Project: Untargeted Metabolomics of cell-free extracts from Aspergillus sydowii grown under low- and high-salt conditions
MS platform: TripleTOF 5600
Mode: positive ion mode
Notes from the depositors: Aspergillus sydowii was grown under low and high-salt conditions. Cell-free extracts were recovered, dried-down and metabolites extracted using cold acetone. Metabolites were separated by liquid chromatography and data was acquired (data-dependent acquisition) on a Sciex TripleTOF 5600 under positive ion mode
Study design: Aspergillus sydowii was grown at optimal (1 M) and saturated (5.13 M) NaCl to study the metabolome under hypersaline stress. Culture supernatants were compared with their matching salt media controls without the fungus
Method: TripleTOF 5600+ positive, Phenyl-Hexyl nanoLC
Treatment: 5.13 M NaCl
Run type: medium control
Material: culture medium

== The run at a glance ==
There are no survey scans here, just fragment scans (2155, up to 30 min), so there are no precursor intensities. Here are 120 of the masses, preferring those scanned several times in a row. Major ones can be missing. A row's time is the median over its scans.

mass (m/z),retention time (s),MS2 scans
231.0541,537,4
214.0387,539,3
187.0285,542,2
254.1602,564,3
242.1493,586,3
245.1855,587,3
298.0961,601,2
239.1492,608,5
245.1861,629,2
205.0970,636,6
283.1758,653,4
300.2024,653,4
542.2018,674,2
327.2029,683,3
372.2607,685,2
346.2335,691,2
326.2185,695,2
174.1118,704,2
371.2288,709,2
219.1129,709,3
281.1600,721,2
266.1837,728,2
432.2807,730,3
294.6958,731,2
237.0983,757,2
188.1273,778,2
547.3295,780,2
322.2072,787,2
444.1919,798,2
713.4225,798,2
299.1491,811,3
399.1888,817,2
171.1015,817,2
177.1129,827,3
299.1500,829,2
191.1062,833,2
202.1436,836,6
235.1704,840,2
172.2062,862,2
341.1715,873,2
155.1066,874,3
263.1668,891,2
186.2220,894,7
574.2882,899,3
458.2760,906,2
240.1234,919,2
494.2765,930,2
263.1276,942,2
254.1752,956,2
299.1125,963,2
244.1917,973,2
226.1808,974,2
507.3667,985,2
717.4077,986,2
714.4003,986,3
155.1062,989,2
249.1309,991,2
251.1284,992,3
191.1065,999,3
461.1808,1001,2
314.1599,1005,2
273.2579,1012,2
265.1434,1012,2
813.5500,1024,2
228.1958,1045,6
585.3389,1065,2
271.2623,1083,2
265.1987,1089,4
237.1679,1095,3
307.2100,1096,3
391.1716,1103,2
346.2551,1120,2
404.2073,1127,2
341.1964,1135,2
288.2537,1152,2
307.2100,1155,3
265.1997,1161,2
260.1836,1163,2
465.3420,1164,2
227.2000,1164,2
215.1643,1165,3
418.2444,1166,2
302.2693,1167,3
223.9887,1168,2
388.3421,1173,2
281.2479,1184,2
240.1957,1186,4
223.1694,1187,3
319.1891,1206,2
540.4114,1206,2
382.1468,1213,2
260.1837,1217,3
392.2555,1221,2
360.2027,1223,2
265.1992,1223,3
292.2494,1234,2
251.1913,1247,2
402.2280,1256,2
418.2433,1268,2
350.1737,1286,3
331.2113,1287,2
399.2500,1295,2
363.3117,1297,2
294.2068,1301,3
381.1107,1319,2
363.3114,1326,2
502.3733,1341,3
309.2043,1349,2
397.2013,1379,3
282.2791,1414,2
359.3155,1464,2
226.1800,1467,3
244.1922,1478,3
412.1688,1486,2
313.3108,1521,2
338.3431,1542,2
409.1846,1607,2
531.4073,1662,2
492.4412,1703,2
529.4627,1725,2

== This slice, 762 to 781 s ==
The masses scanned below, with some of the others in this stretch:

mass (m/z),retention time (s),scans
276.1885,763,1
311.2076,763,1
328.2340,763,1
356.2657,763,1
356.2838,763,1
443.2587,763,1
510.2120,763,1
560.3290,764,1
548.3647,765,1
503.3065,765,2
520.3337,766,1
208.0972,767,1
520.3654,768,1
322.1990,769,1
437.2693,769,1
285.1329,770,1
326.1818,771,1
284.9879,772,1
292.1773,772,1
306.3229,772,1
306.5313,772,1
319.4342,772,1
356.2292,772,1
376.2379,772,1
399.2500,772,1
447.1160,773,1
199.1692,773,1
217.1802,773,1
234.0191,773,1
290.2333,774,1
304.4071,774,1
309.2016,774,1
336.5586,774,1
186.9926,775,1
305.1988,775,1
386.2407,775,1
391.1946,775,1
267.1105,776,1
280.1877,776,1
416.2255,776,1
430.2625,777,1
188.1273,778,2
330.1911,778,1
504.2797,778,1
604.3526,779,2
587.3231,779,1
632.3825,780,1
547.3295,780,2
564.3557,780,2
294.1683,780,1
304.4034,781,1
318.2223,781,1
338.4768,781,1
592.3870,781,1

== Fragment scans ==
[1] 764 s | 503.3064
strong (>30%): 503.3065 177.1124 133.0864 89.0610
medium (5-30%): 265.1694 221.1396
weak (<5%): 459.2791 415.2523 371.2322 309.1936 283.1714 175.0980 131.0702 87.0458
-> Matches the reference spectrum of undecaethylene glycol. Formula C22H46O12, ion [M+H]+, structure OCCOCCOCCOCCOCCOCCOCCOCCOCCOCCOCCO. Compound class: Organooxygen compounds.
Fragment ions: 503.3065 precursor | 221.1396 C10H21O5+ | 177.1124 C8H17O4+ | 175.0980 C8H15O4+ | 133.0864 C6H13O3+ | 131.0702 C6H11O3+ | 89.0610 C4H9O2+

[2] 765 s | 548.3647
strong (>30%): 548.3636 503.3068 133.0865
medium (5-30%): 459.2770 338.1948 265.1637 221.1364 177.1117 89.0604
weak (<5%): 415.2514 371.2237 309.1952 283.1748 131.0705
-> Ion C24H54NO12+, likely [M+NH4]+ of C24H50O12; structure open. Class: Organooxygen compounds.
Structure candidates for C24H50O12 [M+NH4]+, most likely first: 17% CCOCCOCCOCCOCCOCCOCCOCCOCCOCCOCCOCCO (in silico) | 83% something else
Fragment ions: 548.3636 precursor | 503.3068 C22H47O12+ | 265.1637 C12H25O6+ | 177.1117 C8H17O4+ | 133.0865 C6H13O3+ | 89.0604 C4H9O2+

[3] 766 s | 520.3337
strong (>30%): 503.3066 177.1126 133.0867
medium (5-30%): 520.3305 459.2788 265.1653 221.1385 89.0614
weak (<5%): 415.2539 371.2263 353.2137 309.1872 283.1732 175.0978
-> Comes out with scan 1, and the two masses fit one molecule, C22H46O12, as [M+H]+ there and [M+NH4]+ here. [M+NH4]+ of C22H46O12, probably undecaethylene glycol, OCCOCCOCCOCCOCCOCCOCCOCCOCCOCCOCCO. Class: Organooxygen compounds.
Structure candidates for C22H46O12 [M+NH4]+, most likely first: 85% undecaethylene glycol, OCCOCCOCCOCCOCCOCCOCCOCCOCCOCCOCCO | 15% something else
Fragment ions: 520.3305 precursor | 503.3066 C22H47O12+ | 459.2788 C20H43O11+ | 415.2539 C18H39O10+ | 265.1653 C12H25O6+ | 221.1385 C10H21O5+ | 177.1126 C8H17O4+ | 133.0867 C6H13O3+

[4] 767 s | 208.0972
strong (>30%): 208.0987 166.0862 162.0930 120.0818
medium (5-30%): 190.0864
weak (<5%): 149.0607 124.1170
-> N-acetylphenylalanine, C11H13NO3, [M+H]+, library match (level 2). SMILES CC(=O)NC(Cc1ccccc1)C(=O)O. Belongs to Organic acids and derivatives / Carboxylic acids and derivatives.
Fragment ions: 208.0987 precursor | 190.0864 C11H12NO2+ | 166.0862 C9H12NO2+ | 162.0930 C10H12NO+ | 149.0607 C9H9O2+ | 120.0818 C8H10N+ phenylalanine immonium

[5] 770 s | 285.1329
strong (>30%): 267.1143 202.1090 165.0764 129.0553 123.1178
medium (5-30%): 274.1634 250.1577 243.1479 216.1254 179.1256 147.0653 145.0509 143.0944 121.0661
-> Ion formula C14H21O6+; adduct and structure open. A better scan would help confirm this. Some main peaks are unassigned, so the spectrum may be mixed.

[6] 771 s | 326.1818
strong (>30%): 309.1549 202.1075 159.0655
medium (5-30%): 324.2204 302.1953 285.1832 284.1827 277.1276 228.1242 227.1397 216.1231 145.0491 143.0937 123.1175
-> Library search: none. Tentative formulas, best first: C13H28NO8+ 0.56. If right, neutral C13H24O8, [M+NH4]+. Under C13H28NO8+: fragment formulas: 309.1549 C13H25O8+, 277.1276 C12H21O7+, 228.1242 C11H18NO4+, 216.1231 C10H18NO4+, 159.0655 C7H11O4+, 145.0491 C6H9O4+, 123.1175 C9H15+. Mass differences fit NH3 to 309.1549.

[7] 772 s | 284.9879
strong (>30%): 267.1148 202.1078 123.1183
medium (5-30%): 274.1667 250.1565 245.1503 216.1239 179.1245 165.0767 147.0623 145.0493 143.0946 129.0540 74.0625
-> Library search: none. Formula: undetermined.

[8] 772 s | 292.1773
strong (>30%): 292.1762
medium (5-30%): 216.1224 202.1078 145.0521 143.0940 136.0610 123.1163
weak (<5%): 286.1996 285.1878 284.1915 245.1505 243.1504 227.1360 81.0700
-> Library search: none. Formula: undetermined. Small ions: 81.0700 C6H9+.

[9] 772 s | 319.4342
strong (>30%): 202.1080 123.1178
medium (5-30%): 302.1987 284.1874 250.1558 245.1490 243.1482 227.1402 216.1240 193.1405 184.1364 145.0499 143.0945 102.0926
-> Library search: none. Formula: undetermined. Small ions: 102.0926 C5H12NO+.

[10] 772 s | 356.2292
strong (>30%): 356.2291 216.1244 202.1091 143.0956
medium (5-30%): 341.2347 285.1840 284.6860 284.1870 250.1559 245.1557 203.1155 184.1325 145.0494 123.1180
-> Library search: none. Formula: undetermined. Small ions: 123.1180 C9H15+.

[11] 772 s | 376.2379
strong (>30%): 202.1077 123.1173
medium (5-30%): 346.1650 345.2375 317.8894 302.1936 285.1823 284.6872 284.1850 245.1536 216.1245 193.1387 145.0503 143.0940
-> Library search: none. Formula: undetermined. Small ions: 123.1173 C9H15+.

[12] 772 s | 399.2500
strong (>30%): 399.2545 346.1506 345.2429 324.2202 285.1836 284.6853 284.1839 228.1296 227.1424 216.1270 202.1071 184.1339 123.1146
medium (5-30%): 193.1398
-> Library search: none. Formula: undetermined. Mass differences fit C2H5NO2 to 324.2202.

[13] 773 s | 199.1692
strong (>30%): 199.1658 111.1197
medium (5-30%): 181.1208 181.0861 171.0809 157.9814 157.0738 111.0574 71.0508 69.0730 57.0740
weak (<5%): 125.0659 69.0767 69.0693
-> Ion C12H23O2+, likely [M+H]+ of C12H22O2; structure open. Some main peaks are unassigned, so the spectrum may be mixed.

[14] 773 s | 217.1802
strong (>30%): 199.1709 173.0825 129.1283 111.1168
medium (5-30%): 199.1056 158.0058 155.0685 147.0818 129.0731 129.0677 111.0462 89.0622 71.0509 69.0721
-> Ion C12H25O3+, likely [M+H]+ of C12H24O3; structure open.
Structure candidates for C12H24O3 [M+H]+, most likely first: 20% CC(C)C(=O)OCC(C)(C)C(O)C(C)C | 3% 3-hydroxy-2,4,4-trimethylpentyl 2-methylpropanoate, CC(C)C(=O)OCC(C)C(O)C(C)(C)C | 3% Propanoic acid, 2-methyl-, 2-ethyl-3-hydroxyhexyl ester, CCCC(O)C(CC)COC(=O)C(C)C | 74% something else
Fragment ions: 199.1709 C12H23O2+ | 129.1283 C8H17O+ | 111.1168 C8H15+

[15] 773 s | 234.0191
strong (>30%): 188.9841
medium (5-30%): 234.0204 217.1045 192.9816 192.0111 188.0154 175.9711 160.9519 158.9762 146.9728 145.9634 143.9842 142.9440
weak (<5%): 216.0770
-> Likely inorganic or metal-containing ion.

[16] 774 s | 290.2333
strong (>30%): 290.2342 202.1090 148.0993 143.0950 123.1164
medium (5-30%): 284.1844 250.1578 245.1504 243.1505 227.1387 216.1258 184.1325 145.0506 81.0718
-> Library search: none. Formula: undetermined.

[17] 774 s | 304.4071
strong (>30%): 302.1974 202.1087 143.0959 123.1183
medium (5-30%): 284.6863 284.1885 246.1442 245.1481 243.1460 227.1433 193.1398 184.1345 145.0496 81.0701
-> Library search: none. Formula: undetermined. Small ions: 81.0701 C6H9+.

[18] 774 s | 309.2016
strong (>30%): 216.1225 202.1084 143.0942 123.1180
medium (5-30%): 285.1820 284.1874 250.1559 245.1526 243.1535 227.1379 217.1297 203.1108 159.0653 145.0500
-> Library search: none. Tentative formulas, best first: C13H29N2O6+ 0.23. Small ions: 123.1180 C9H15+.

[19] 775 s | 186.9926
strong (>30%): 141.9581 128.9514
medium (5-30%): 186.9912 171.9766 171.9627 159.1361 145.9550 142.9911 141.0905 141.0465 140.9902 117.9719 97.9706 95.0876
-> Likely inorganic or metal-containing ion.

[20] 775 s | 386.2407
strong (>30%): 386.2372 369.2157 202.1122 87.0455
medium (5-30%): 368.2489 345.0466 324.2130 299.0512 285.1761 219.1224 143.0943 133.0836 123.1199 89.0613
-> Best ion formula, uncertain: C20H33N3NaO3+.
Fragment ions: 369.2157 C20H30N2NaO3+ | 202.1122 C12H14N2O+• | 87.0455 C4H7O2+

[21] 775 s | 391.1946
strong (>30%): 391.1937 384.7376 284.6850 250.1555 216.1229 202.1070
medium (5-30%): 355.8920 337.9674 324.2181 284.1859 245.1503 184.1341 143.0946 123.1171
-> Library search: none. Formula: undetermined. Small ions: 123.1171 C9H15+.

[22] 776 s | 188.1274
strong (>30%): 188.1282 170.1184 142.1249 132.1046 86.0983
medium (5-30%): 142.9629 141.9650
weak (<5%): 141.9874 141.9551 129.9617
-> Best ion formula, uncertain: C9H18NO3+. A better scan would help confirm this.

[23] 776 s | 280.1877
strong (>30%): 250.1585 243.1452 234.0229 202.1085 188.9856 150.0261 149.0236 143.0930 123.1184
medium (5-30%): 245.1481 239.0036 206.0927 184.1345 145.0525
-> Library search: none. Formula: undetermined. Small ions: 123.1184 C9H15+.

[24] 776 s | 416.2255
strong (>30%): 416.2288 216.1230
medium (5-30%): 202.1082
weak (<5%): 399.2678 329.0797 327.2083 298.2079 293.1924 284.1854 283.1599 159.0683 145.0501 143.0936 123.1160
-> Best ion formula, uncertain: C20H34NO8+.
Fragment ions: 416.2288 precursor | 284.1854 C15H26NO4+ | 216.1230 C10H18NO4+ | 202.1082 C9H16NO4+

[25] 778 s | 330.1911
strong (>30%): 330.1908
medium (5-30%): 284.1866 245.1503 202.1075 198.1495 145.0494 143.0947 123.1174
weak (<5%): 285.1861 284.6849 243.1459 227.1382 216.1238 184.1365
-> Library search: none. Tentative formulas, best first: C16H28NO6+ 0.69. If right, neutral C16H27NO6, [M+H]+. Under C16H28NO6+: fragment formulas: 284.1866 C15H26NO4+, 216.1238 C10H18NO4+, 202.1075 C9H16NO4+, 198.1495 C11H20NO2+, 145.0494 C6H9O4+, 123.1174 C9H15+. Mass differences fit CH2O2 to 284.1866, C5H8O4 to 198.1495.

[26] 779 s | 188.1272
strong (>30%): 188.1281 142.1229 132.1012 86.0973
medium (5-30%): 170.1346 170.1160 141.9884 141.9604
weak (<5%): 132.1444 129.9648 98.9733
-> Ion formula C9H18NO3+; adduct and structure open. A better scan would help confirm this.

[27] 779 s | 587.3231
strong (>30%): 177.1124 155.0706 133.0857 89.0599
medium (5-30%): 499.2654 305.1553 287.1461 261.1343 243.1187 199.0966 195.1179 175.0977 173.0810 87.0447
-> Ion C26H51O14+, likely [M+H]+ of C26H50O14; structure open.
Fragment ions: 305.1553 C21H21O2+ | 287.1461 C21H19O+ | 261.1343 C12H21O6+ | 243.1187 C19H15+ | 199.0966 C10H15O4+ | 195.1179 C15H15+ | 177.1124 C8H17O4+ | 175.0977 C8H15O4+ | 173.0810 C8H13O4+ | 155.0706 C8H11O3+ | 133.0857 C6H13O3+ | 89.0599 C4H9O2+ | 87.0447 C4H7O2+

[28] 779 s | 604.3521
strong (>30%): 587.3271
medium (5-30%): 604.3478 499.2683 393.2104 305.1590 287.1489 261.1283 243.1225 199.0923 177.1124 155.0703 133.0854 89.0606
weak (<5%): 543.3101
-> Comes out with scan 27, and the two masses fit one molecule, C26H50O14, as [M+H]+ there and [M+NH4]+ here. The ion is then C26H54NO14+.
Fragment ions: 587.3271 C26H51O14+ | 305.1590 C14H25O7+ | 287.1489 C14H23O6+ | 261.1283 C19H17O+ | 243.1225 C12H19O5+ | 177.1124 C8H17O4+ | 155.0703 C8H11O3+ | 133.0854 C6H13O3+ | 89.0606 C4H9O2+

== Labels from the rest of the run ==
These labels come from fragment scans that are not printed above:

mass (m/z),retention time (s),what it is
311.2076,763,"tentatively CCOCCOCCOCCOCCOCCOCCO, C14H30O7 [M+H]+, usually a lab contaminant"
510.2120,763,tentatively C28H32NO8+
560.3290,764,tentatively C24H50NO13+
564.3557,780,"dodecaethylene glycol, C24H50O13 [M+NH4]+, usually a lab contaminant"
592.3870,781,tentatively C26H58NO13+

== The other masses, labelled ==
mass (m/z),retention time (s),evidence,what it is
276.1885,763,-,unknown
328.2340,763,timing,"probably [M+NH4]+ of the molecule that gives 311.2076 (tentatively CCOCCOCCOCCOCCOCCOCCO), usually a lab contaminant"
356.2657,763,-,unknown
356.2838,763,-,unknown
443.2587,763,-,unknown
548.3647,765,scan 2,probably C24H50O12 [M+NH4]+
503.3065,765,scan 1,"putatively undecaethylene glycol, C22H46O12 [M+H]+, usually a lab contaminant"
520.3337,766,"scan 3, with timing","probably [M+NH4]+ of the molecule that gives 503.3065 (putatively undecaethylene glycol), usually a lab contaminant"
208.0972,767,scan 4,"putatively N-acetylphenylalanine, C11H13NO3 [M+H]+"
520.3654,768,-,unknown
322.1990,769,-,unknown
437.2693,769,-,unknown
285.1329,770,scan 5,probably C14H21O6+ (the spectrum may be mixed)
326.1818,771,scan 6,unknown
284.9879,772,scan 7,unknown
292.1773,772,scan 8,unknown
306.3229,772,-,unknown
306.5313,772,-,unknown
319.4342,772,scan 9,unknown
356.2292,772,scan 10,unknown
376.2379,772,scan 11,unknown
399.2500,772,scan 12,unknown
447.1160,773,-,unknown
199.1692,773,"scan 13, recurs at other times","probably C12H22O2 [M+H]+ (the spectrum may be mixed) (perhaps background, or a peak's tail)"
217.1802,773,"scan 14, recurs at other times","probably C12H24O3 [M+H]+ (perhaps background, or a peak's tail)"
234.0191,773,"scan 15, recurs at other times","probably an inorganic or metal-containing ion (perhaps background, or a peak's tail)"
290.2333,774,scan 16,unknown
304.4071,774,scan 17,unknown
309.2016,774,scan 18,unknown
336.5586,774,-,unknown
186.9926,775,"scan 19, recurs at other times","probably an inorganic or metal-containing ion (perhaps background, or a peak's tail)"
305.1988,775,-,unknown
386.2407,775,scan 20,tentatively C20H33N3NaO3+
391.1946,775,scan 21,unknown
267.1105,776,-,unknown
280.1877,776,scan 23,unknown
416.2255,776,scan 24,tentatively C20H34NO8+
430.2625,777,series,"likely a PEG-type polymer or detergent, in a series 44.026 Da apart in neutral mass"
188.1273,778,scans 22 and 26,tentatively C9H18NO3+
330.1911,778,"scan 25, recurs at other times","unknown (perhaps background, or a peak's tail)"
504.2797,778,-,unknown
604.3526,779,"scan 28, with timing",probably [M+NH4]+ of the molecule that gives 587.3231 (C26H50O14)
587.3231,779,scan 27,probably C26H50O14 [M+H]+
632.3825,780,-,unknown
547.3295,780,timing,"probably [M+H]+ of the molecule that gives 564.3557 (dodecaethylene glycol), usually a lab contaminant"
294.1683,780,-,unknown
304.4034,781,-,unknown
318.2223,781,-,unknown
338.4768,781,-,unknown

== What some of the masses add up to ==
- At 763 s, 2 masses probably come from one molecule, tentatively CCOCCOCCOCCOCCOCCOCCO (C14H30O7), usually a lab contaminant: 311.2076 [M+H]+ and 328.2340 [M+NH4]+.
- At 765 s, 2 masses probably come from one molecule, putatively undecaethylene glycol (C22H46O12), usually a lab contaminant: 503.3065 [M+H]+ and 520.3337 [M+NH4]+.
- At 779 s, 2 masses probably come from one molecule, C26H50O14: 587.3231 [M+H]+ and 604.3526 [M+NH4]+.
- At 780 s, 2 masses probably come from one molecule, dodecaethylene glycol (C24H50O13), usually a lab contaminant: 564.3557 [M+NH4]+ and 547.3295 [M+H]+.